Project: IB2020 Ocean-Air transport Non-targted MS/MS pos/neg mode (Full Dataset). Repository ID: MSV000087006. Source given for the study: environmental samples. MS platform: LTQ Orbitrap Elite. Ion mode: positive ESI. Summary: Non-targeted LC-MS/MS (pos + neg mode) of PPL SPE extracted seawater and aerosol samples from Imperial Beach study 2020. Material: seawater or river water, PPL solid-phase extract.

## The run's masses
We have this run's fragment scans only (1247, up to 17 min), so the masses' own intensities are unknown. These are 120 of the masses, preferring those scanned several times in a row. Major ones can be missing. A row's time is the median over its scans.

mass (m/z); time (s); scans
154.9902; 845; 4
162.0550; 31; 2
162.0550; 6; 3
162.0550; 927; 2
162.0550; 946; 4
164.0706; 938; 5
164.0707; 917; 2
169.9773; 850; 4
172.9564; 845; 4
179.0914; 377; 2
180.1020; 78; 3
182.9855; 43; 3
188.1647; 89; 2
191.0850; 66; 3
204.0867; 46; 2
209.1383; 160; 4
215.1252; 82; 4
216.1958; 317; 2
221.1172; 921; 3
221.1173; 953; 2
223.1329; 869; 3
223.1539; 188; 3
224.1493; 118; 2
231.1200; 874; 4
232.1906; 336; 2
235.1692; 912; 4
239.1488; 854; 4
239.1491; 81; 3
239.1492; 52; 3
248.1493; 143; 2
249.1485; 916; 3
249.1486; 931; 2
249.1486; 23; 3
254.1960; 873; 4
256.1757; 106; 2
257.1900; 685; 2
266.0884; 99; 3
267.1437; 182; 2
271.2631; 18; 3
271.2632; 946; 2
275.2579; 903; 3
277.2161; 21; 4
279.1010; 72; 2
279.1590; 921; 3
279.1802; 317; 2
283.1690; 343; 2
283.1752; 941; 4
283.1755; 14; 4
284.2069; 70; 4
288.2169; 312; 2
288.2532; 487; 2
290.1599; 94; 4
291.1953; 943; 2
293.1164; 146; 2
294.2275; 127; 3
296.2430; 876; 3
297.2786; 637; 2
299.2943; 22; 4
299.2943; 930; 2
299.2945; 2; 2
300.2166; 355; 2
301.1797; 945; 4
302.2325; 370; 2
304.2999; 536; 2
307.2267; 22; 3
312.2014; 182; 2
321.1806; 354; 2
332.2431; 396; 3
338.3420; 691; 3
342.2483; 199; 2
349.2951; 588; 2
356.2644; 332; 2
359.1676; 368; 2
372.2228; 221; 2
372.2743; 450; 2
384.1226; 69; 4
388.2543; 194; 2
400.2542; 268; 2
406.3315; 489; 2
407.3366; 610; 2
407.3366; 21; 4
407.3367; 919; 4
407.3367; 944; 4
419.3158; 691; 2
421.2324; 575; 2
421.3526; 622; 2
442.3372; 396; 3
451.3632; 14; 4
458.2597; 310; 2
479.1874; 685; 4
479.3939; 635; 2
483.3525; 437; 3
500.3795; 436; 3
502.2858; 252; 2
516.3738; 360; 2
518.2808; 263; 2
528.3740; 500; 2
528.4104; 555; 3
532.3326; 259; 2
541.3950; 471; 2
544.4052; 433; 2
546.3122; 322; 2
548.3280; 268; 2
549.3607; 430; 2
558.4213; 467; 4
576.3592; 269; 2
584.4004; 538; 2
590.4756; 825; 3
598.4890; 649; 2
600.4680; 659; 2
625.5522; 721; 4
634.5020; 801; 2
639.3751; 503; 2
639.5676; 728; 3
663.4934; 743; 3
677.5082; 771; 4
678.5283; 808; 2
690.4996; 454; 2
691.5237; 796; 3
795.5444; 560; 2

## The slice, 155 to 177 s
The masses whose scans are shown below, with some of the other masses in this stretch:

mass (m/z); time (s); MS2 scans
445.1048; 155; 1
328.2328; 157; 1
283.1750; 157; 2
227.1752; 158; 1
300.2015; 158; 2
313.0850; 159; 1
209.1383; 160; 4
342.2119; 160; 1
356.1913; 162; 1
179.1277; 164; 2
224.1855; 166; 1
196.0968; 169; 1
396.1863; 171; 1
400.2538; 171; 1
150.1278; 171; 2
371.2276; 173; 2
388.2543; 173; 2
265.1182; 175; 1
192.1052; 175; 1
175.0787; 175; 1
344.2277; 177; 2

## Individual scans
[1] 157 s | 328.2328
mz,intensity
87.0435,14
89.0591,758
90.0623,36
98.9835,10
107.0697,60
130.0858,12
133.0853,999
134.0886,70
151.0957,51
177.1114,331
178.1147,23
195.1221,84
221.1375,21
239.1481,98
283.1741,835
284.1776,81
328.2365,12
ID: Tentatively CCOCCOCCOCCOCCOCCOCCO (C14H30O7, [M+NH4]+). Likely class: Organooxygen compounds.
Annotated peaks: 89.0591 = C4H9O2+ | 107.0697 = C4H11O3+ | 133.0853 = C6H13O3+ | 151.0957 = C6H15O4+ | 177.1114 = C8H17O4+ | 195.1221 = C8H19O5+ | 239.1481 = C10H23O6+ (loss of C4H11NO) | 283.1741 = C12H27O7+ (loss of C2H7N)
Ranked candidates for C14H30O7 [M+NH4]+: CCOCCOCCOCCOCCOCCOCCO: 0.62 | not listed: 0.38

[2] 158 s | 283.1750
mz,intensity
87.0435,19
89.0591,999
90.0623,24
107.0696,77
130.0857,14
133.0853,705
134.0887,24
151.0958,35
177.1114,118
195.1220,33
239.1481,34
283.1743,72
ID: Hexaethylene glycol, C12H26O7, [M+H]+, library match (level 2). SMILES OCCOCCOCCOCCOCCOCCO. (Organic oxygen compounds > Organooxygen compounds).
Annotated peaks: 87.0435 = C4H7O2+ | 89.0591 = C4H9O2+ (*CCOCCO) | 133.0853 = C6H13O3+ (*CCOCCOCCO) | 151.0958 = C6H15O4+ (*OCCOCCOCCO) | 177.1114 = C8H17O4+ (*CCOCCOCCOCCO) | 195.1220 = C8H19O5+ (*OCCOCCOCCOCCO) | 239.1481 = C10H23O6+ (loss of C2H4O) | 283.1743 = C12H27O7+ (precursor)

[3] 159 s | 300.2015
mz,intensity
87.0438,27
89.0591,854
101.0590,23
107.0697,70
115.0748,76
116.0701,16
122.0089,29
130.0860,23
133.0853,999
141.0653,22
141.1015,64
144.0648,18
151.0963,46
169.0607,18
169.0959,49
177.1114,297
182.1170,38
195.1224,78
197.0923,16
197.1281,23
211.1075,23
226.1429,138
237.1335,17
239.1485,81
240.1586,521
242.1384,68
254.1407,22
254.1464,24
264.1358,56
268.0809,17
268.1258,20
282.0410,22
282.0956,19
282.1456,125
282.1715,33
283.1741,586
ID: Comes out with scan 2, and the two masses fit one molecule, C12H26O7, as [M+H]+ there and [M+NH4]+ here. [M+NH4]+ of C12H26O7, probably Hexaethylene glycol, OCCOCCOCCOCCOCCOCCO. Likely class: Organooxygen compounds.
Annotated peaks: 89.0591 = C4H9O2+ (*CCOCCO) | 107.0697 = C4H11O3+ (*OCCOCCO) | 115.0748 = C6H11O2+ | 133.0853 = C6H13O3+ (*CCOCCOCCO) | 151.0963 = C6H15O4+ (*OCCOCCOCCO) | 195.1224 = C8H19O5+ (*OCCOCCOCCOCCO) | 239.1485 = C10H23O6+ (*OCCOCCOCCOCCOCCO) | 283.1741 = C12H27O7+ (loss of NH3)
Ranked candidates for C12H26O7 [M+NH4]+: Hexaethylene glycol, OCCOCCOCCOCCOCCOCCO: 0.90 | not listed: 0.10

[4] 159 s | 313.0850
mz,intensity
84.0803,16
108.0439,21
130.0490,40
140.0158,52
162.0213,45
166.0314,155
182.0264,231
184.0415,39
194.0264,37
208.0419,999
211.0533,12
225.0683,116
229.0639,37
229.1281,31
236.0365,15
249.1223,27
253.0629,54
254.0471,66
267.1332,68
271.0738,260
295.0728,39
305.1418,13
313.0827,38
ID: [M+H]+ of C13H16N2O5S, probably Acetaminophen mercapturate, CC(=O)Nc1ccc(O)c(SCC(NC(C)=O)C(=O)O)c1. Likely class: Carboxylic acids and derivatives.
Annotated peaks: 140.0158 = C6H6NOS+ | 162.0213 = C5H8NO3S+ (*SCC(NC(C)=O)C(=O)O) | 166.0314 = C8H8NOS+ | 182.0264 = C8H8NO2S+ (*Sc1cc(NC(C)=O)ccc1O) | 208.0419 = C10H10NO2S+ | 225.0683 = C10H13N2O2S+ (loss of C3H4O3) | 253.0629 = C11H13N2O3S+ (loss of C2H4O2) | 254.0471 = C11H12NO4S+ (loss of C2H5NO) | 271.0738 = C11H15N2O4S+ (loss of C2H2O) | 313.0827 = C13H17N2O5S+ (precursor)
Ranked candidates for C13H16N2O5S [M+H]+: Acetaminophen mercapturate, CC(=O)Nc1ccc(O)c(SCC(NC(C)=O)C(=O)O)c1: 0.74 | not listed: 0.26

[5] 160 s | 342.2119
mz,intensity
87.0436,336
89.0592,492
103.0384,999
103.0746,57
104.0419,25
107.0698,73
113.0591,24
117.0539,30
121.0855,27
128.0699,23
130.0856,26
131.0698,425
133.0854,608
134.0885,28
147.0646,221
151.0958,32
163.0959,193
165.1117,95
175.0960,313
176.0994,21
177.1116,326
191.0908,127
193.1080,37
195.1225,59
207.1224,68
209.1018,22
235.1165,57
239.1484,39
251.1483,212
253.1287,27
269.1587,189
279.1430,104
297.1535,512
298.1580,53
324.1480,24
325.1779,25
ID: [M+NH4]+ of C14H28O8; a weak lead is CCOC(=O)COCCOCCOCCOCCOCCO or something close to it.
Annotated peaks: 87.0436 = C4H7O2+ | 89.0592 = C4H9O2+ | 103.0384 = C4H7O3+ | 103.0746 = C5H11O2+ | 107.0698 = C4H11O3+ | 131.0698 = C6H11O3+ | 133.0854 = C6H13O3+ | 147.0646 = C6H11O4+ | 163.0959 = C7H15O4+ | 165.1117 = C7H17O4+ | 175.0960 = C8H15O4+ | 177.1116 = C8H17O4+ | 195.1225 = C8H19O5+ | 207.1224 = C9H19O5+ | 251.1483 = C11H23O6+ (loss of C3H9NO2) | 269.1587 = C11H25O7+ (loss of C3H7NO) | 279.1430 = C12H23O7+ | 297.1535 = C12H25O8+ (loss of C2H7N)
Ranked candidates for C14H28O8 [M+NH4]+: CCOC(=O)COCCOCCOCCOCCOCCO: 0.42 | not listed: 0.58

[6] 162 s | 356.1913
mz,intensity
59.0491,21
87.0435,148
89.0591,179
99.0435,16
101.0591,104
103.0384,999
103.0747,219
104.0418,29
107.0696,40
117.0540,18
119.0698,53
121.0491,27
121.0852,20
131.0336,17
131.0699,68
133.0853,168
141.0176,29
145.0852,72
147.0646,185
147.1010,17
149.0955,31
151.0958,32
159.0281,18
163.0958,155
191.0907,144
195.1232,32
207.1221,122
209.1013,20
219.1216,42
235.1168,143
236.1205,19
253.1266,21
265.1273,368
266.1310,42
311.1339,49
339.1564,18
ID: Tentatively CCOC(=O)COCCOCCOCCOCCOCC(=O)O (C14H26O9, [M+NH4]+). Likely class: Carboxylic acids and derivatives.
Annotated peaks: 87.0435 = C4H7O2+ | 89.0591 = C4H9O2+ | 101.0591 = C5H9O2+ | 103.0384 = C4H7O3+ | 103.0747 = C5H11O2+ | 107.0696 = C4H11O3+ | 119.0698 = C5H11O3+ | 131.0699 = C6H11O3+ | 133.0853 = C6H13O3+ | 145.0852 = C7H13O3+ | 147.0646 = C6H11O4+ | 163.0958 = C7H15O4+ | 191.0907 = C8H15O5+ | 207.1221 = C9H19O5+ | 219.1216 = C10H19O5+ | 235.1168 = C10H19O6+ | 265.1273 = C11H21O7+ (loss of C3H9NO2)
Ranked candidates for C14H26O9 [M+NH4]+: CCOC(=O)COCCOCCOCCOCCOCC(=O)O: 0.67 | not listed: 0.33

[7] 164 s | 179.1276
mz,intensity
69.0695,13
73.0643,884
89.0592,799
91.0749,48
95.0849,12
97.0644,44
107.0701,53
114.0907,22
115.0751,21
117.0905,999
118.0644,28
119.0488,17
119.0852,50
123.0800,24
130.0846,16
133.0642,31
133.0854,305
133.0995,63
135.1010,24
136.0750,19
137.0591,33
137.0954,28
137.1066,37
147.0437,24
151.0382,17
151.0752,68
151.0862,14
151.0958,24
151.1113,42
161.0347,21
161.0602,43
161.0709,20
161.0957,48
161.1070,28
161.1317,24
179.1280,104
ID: [M+H]+ of C8H18O4; a weak lead is 2-[2-(2-Ethoxyethoxy)ethoxy]ethanol, CCOCCOCCOCCO or something close to it. Likely class: Organooxygen compounds.
Annotated peaks: 73.0643 = C4H9O+ | 89.0592 = C4H9O2+ (loss of C4H10O2) | 91.0749 = C4H11O2+ (loss of C4H8O2) | 97.0644 = C6H9O+ | 107.0701 = C4H11O3+ (loss of C4H8O) | 117.0905 = C6H13O2+ (loss of C2H6O2) | 133.0854 = C6H13O3+ (loss of C2H6O) | 179.1280 = C8H19O4+ (precursor)
Ranked candidates for C8H18O4 [M+H]+: 2-[2-(2-Ethoxyethoxy)ethoxy]ethanol, CCOCCOCCOCCO: 0.27 | not listed: 0.73

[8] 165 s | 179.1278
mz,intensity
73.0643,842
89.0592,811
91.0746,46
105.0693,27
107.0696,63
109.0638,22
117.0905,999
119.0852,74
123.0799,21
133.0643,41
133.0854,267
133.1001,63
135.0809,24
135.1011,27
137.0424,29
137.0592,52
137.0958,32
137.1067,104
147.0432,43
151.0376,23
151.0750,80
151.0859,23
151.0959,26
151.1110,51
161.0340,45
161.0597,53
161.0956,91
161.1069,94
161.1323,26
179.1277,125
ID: Tentatively 2-[2-(2-Ethoxyethoxy)ethoxy]ethanol, CCOCCOCCOCCO (C8H18O4, [M+H]+).
Annotated peaks: 73.0643 = C4H9O+ | 89.0592 = C4H9O2+ (loss of C4H10O2) | 91.0746 = C4H11O2+ (loss of C4H8O2) | 107.0696 = C4H11O3+ (loss of C4H8O) | 117.0905 = C6H13O2+ (loss of C2H6O2) | 133.0854 = C6H13O3+ (loss of C2H6O) | 179.1277 = C8H19O4+ (precursor)
Ranked candidates for C8H18O4 [M+H]+: 2-[2-(2-Ethoxyethoxy)ethoxy]ethanol, CCOCCOCCOCCO: 0.61 | not listed: 0.39

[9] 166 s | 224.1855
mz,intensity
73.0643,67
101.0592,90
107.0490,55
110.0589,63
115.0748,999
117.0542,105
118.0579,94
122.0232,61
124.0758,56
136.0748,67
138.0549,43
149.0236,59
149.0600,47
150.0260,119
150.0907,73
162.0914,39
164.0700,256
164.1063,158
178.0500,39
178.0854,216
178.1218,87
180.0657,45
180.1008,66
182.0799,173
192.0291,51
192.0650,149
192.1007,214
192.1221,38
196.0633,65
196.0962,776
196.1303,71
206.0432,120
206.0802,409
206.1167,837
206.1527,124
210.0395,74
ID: Best ion formula, uncertain: C10H26NO4+. The call may need more than this one scan.

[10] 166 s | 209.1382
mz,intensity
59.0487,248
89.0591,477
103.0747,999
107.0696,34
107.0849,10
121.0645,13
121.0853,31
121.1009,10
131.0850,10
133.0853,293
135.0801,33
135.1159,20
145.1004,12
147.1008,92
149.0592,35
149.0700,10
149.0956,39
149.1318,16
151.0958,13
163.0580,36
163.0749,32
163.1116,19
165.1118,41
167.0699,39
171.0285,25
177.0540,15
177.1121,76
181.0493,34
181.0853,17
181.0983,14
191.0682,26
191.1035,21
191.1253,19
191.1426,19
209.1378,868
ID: [M+H]+ of C9H20O5, probably COCCOCCOCCOCCO.
Annotated peaks: 59.0487 = C3H7O+ | 89.0591 = C4H9O2+ | 103.0747 = C5H11O2+ (*CCOCCOC) | 133.0853 = C6H13O3+ (loss of C3H8O2) | 147.1008 = C7H15O3+ (*CCOCCOCCOC) | 165.1118 = C7H17O4+ (loss of C2H4O) | 177.1121 = C8H17O4+ (loss of CH4O) | 209.1378 = C9H21O5+ (precursor)
Ranked candidates for C9H20O5 [M+H]+: COCCOCCOCCOCCO: 0.80 | not listed: 0.20

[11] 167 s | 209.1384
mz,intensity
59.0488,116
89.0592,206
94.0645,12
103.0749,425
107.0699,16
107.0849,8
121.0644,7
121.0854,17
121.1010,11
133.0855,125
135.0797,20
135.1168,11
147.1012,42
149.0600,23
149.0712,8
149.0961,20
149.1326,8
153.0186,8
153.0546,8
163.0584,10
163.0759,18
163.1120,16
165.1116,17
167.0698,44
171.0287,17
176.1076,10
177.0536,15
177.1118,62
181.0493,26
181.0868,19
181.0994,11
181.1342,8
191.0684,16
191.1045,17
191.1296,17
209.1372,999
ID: [M+H]+ of C9H20O5, probably COCCOCCOCCOCCO. Likely class: Organooxygen compounds.
Annotated peaks: 59.0488 = C3H7O+ | 89.0592 = C4H9O2+ | 103.0749 = C5H11O2+ (*CCOCCOC) | 133.0855 = C6H13O3+ (loss of C3H8O2) | 147.1012 = C7H15O3+ (*CCOCCOCCOC) | 165.1116 = C7H17O4+ (loss of C2H4O) | 177.1118 = C8H17O4+ (loss of CH4O) | 209.1372 = C9H21O5+ (precursor)
Ranked candidates for C9H20O5 [M+H]+: COCCOCCOCCOCCO: 0.79 | not listed: 0.21

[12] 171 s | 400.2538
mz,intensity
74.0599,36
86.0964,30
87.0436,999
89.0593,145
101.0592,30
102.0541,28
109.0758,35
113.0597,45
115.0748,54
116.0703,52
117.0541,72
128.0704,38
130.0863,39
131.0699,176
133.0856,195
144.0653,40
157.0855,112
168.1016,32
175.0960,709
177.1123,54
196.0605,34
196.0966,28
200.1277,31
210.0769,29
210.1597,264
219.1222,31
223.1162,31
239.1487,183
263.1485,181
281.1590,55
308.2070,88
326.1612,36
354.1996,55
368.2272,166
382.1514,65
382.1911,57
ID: Likely formula C17H34O9 ([M+NH4]+, ion C17H38NO9+).
Annotated peaks: 87.0436 = C4H7O2+ | 89.0593 = C4H9O2+ | 113.0597 = C6H9O2+ | 115.0748 = C6H11O2+ | 117.0541 = C5H9O3+ | 131.0699 = C6H11O3+ | 133.0856 = C6H13O3+ | 157.0855 = C8H13O3+ | 175.0960 = C8H15O4+ | 177.1123 = C8H17O4+ | 239.1487 = C10H23O6+ | 281.1590 = C12H25O7+ | 368.2272 = C16H34NO8+ (loss of CH4O)

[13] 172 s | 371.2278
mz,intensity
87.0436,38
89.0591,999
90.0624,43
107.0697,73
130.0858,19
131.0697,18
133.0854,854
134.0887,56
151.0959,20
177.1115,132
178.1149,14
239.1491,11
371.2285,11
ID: Tentatively Octaethylene glycol, OCCOCCOCCOCCOCCOCCOCCOCCO (C16H34O9, [M+H]+).
Annotated peaks: 89.0591 = C4H9O2+ | 107.0697 = C4H11O3+ | 133.0854 = C6H13O3+ | 177.1115 = C8H17O4+ | 371.2285 = C16H35O9+ (precursor)
Ranked candidates for C16H34O9 [M+H]+: Octaethylene glycol, OCCOCCOCCOCCOCCOCCOCCOCCO: 0.57 | not listed: 0.43

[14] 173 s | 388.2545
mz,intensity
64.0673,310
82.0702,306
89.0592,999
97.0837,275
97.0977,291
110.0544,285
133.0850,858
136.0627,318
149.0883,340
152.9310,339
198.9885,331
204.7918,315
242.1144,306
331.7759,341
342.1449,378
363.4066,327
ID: Comes out with scan 13, and together they fit one molecule, C16H34O9, as [M+H]+ there and [M+NH4]+ here. [M+NH4]+ of C16H34O9, probably Octaethylene glycol, OCCOCCOCCOCCOCCOCCOCCOCCO.

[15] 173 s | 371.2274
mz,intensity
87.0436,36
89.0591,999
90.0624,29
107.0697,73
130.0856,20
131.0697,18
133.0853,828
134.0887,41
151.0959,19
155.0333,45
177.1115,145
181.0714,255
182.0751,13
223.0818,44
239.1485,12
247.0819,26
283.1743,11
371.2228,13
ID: Elutes with scan 14, and the two masses fit one molecule, C16H34O9, as [M+NH4]+ there and [M+H]+ here. Tentatively Octaethylene glycol, OCCOCCOCCOCCOCCOCCOCCOCCO (C16H34O9, [M+H]+). Likely class: Organooxygen compounds.
Annotated peaks: 89.0591 = C4H9O2+ | 107.0697 = C4H11O3+ | 133.0853 = C6H13O3+ | 155.0333 = C7H7O4+ | 177.1115 = C8H17O4+ | 371.2228 = C16H35O9+ (precursor)
Ranked candidates for C16H34O9 [M+H]+: Octaethylene glycol, OCCOCCOCCOCCOCCOCCOCCOCCO: 0.56 | not listed: 0.44

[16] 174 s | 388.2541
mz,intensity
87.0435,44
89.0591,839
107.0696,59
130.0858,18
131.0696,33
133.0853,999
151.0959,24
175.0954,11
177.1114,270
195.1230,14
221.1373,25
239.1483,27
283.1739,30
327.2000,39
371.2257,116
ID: Comes out with scan 13, and together they fit one molecule, C16H34O9, as [M+H]+ there and [M+NH4]+ here. [M+NH4]+ of C16H34O9, probably Octaethylene glycol, OCCOCCOCCOCCOCCOCCOCCOCCO. Likely class: Organooxygen compounds.
Annotated peaks: 87.0435 = C4H7O2+ | 89.0591 = C4H9O2+ (*CCOCCO) | 107.0696 = C4H11O3+ (*OCCOCCO) | 133.0853 = C6H13O3+ (*CCOCCOCCO) | 177.1114 = C8H17O4+ (*CCOCCOCCOCCO) | 371.2257 = C16H35O9+ (loss of NH3)
Ranked candidates for C16H34O9 [M+NH4]+: Octaethylene glycol, OCCOCCOCCOCCOCCOCCOCCOCCO: 0.89 | not listed: 0.11

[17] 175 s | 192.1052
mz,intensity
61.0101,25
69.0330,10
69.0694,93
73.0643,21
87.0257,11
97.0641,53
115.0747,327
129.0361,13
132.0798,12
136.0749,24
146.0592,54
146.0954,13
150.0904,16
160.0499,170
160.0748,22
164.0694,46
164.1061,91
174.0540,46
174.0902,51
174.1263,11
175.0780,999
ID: Ranked ion formulas (unconfirmed): C8H18NO2S+, score 0.94. Top candidate: [M+H]+ of C8H17NO2S. If C8H18NO2S+: assigned ions: 175.0780 C8H15O2S+, 115.0747 C6H11O2+, 97.0641 C6H9O+, 69.0694 C5H9+. Precursor loses NH3 to 175.0780.

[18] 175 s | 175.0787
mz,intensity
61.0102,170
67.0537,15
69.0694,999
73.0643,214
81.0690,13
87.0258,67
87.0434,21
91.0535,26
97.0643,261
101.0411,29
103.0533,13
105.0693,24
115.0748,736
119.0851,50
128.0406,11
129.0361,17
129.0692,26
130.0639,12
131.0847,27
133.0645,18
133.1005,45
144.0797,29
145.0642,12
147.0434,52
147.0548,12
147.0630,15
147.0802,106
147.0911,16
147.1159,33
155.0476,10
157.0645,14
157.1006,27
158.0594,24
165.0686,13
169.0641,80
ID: Ranked ion formulas (unconfirmed): C8H15O2S+, score 0.89. If C8H15O2S+: peaks explained: 115.0748 C6H11O2+, 97.0643 C6H9O+, 87.0258 C4H7S+, 73.0643 C4H9O+, 69.0694 C5H9+, 61.0102 C2H5S+.

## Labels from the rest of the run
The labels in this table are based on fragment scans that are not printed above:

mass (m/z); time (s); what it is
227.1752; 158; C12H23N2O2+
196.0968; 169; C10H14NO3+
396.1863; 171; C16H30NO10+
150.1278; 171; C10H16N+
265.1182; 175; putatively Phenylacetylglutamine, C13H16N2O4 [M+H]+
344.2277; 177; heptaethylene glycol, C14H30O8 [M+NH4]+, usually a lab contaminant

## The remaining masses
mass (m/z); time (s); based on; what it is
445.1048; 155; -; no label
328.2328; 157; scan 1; tentatively CCOCCOCCOCCOCCOCCOCCO, C14H30O7 [M+NH4]+, usually a lab contaminant
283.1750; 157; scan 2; putatively Hexaethylene glycol, C12H26O7 [M+H]+, usually a lab contaminant
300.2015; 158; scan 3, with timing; probably [M+NH4]+ of the molecule that gives 283.1750 (putatively Hexaethylene glycol), usually a lab contaminant
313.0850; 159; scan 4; likely Acetaminophen mercapturate, C13H16N2O5S [M+H]+
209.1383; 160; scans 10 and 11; likely COCCOCCOCCOCCO, C9H20O5 [M+H]+, usually a lab contaminant
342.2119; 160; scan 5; tentatively CCOC(=O)COCCOCCOCCOCCOCCO or an isomer, C14H28O8 [M+NH4]+, usually a lab contaminant
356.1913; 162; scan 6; tentatively CCOC(=O)COCCOCCOCCOCCOCC(=O)O, C14H26O9 [M+NH4]+, usually a lab contaminant
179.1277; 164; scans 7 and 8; tentatively 2-[2-(2-Ethoxyethoxy)ethoxy]ethanol or an isomer, C8H18O4 [M+H]+, usually a lab contaminant
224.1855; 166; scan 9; tentatively C10H26NO4+
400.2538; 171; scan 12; probably C17H34O9 [M+NH4]+, in a PEG-type series, so probably a contaminant
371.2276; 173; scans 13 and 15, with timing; probably [M+H]+ of the molecule that gives 388.2543 (likely Octaethylene glycol), usually a lab contaminant
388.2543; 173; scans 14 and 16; likely Octaethylene glycol, C16H34O9 [M+NH4]+, usually a lab contaminant
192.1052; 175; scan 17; no label
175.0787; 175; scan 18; no label

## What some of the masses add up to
- At 157 s, 2 masses probably come from one molecule, putatively Hexaethylene glycol (C12H26O7), usually a lab contaminant: 283.1750 [M+H]+ and 300.2015 [M+NH4]+.
- At 173 s, 2 masses probably come from one molecule, likely Octaethylene glycol (C16H34O9), usually a lab contaminant: 388.2543 [M+NH4]+ and 371.2276 [M+H]+.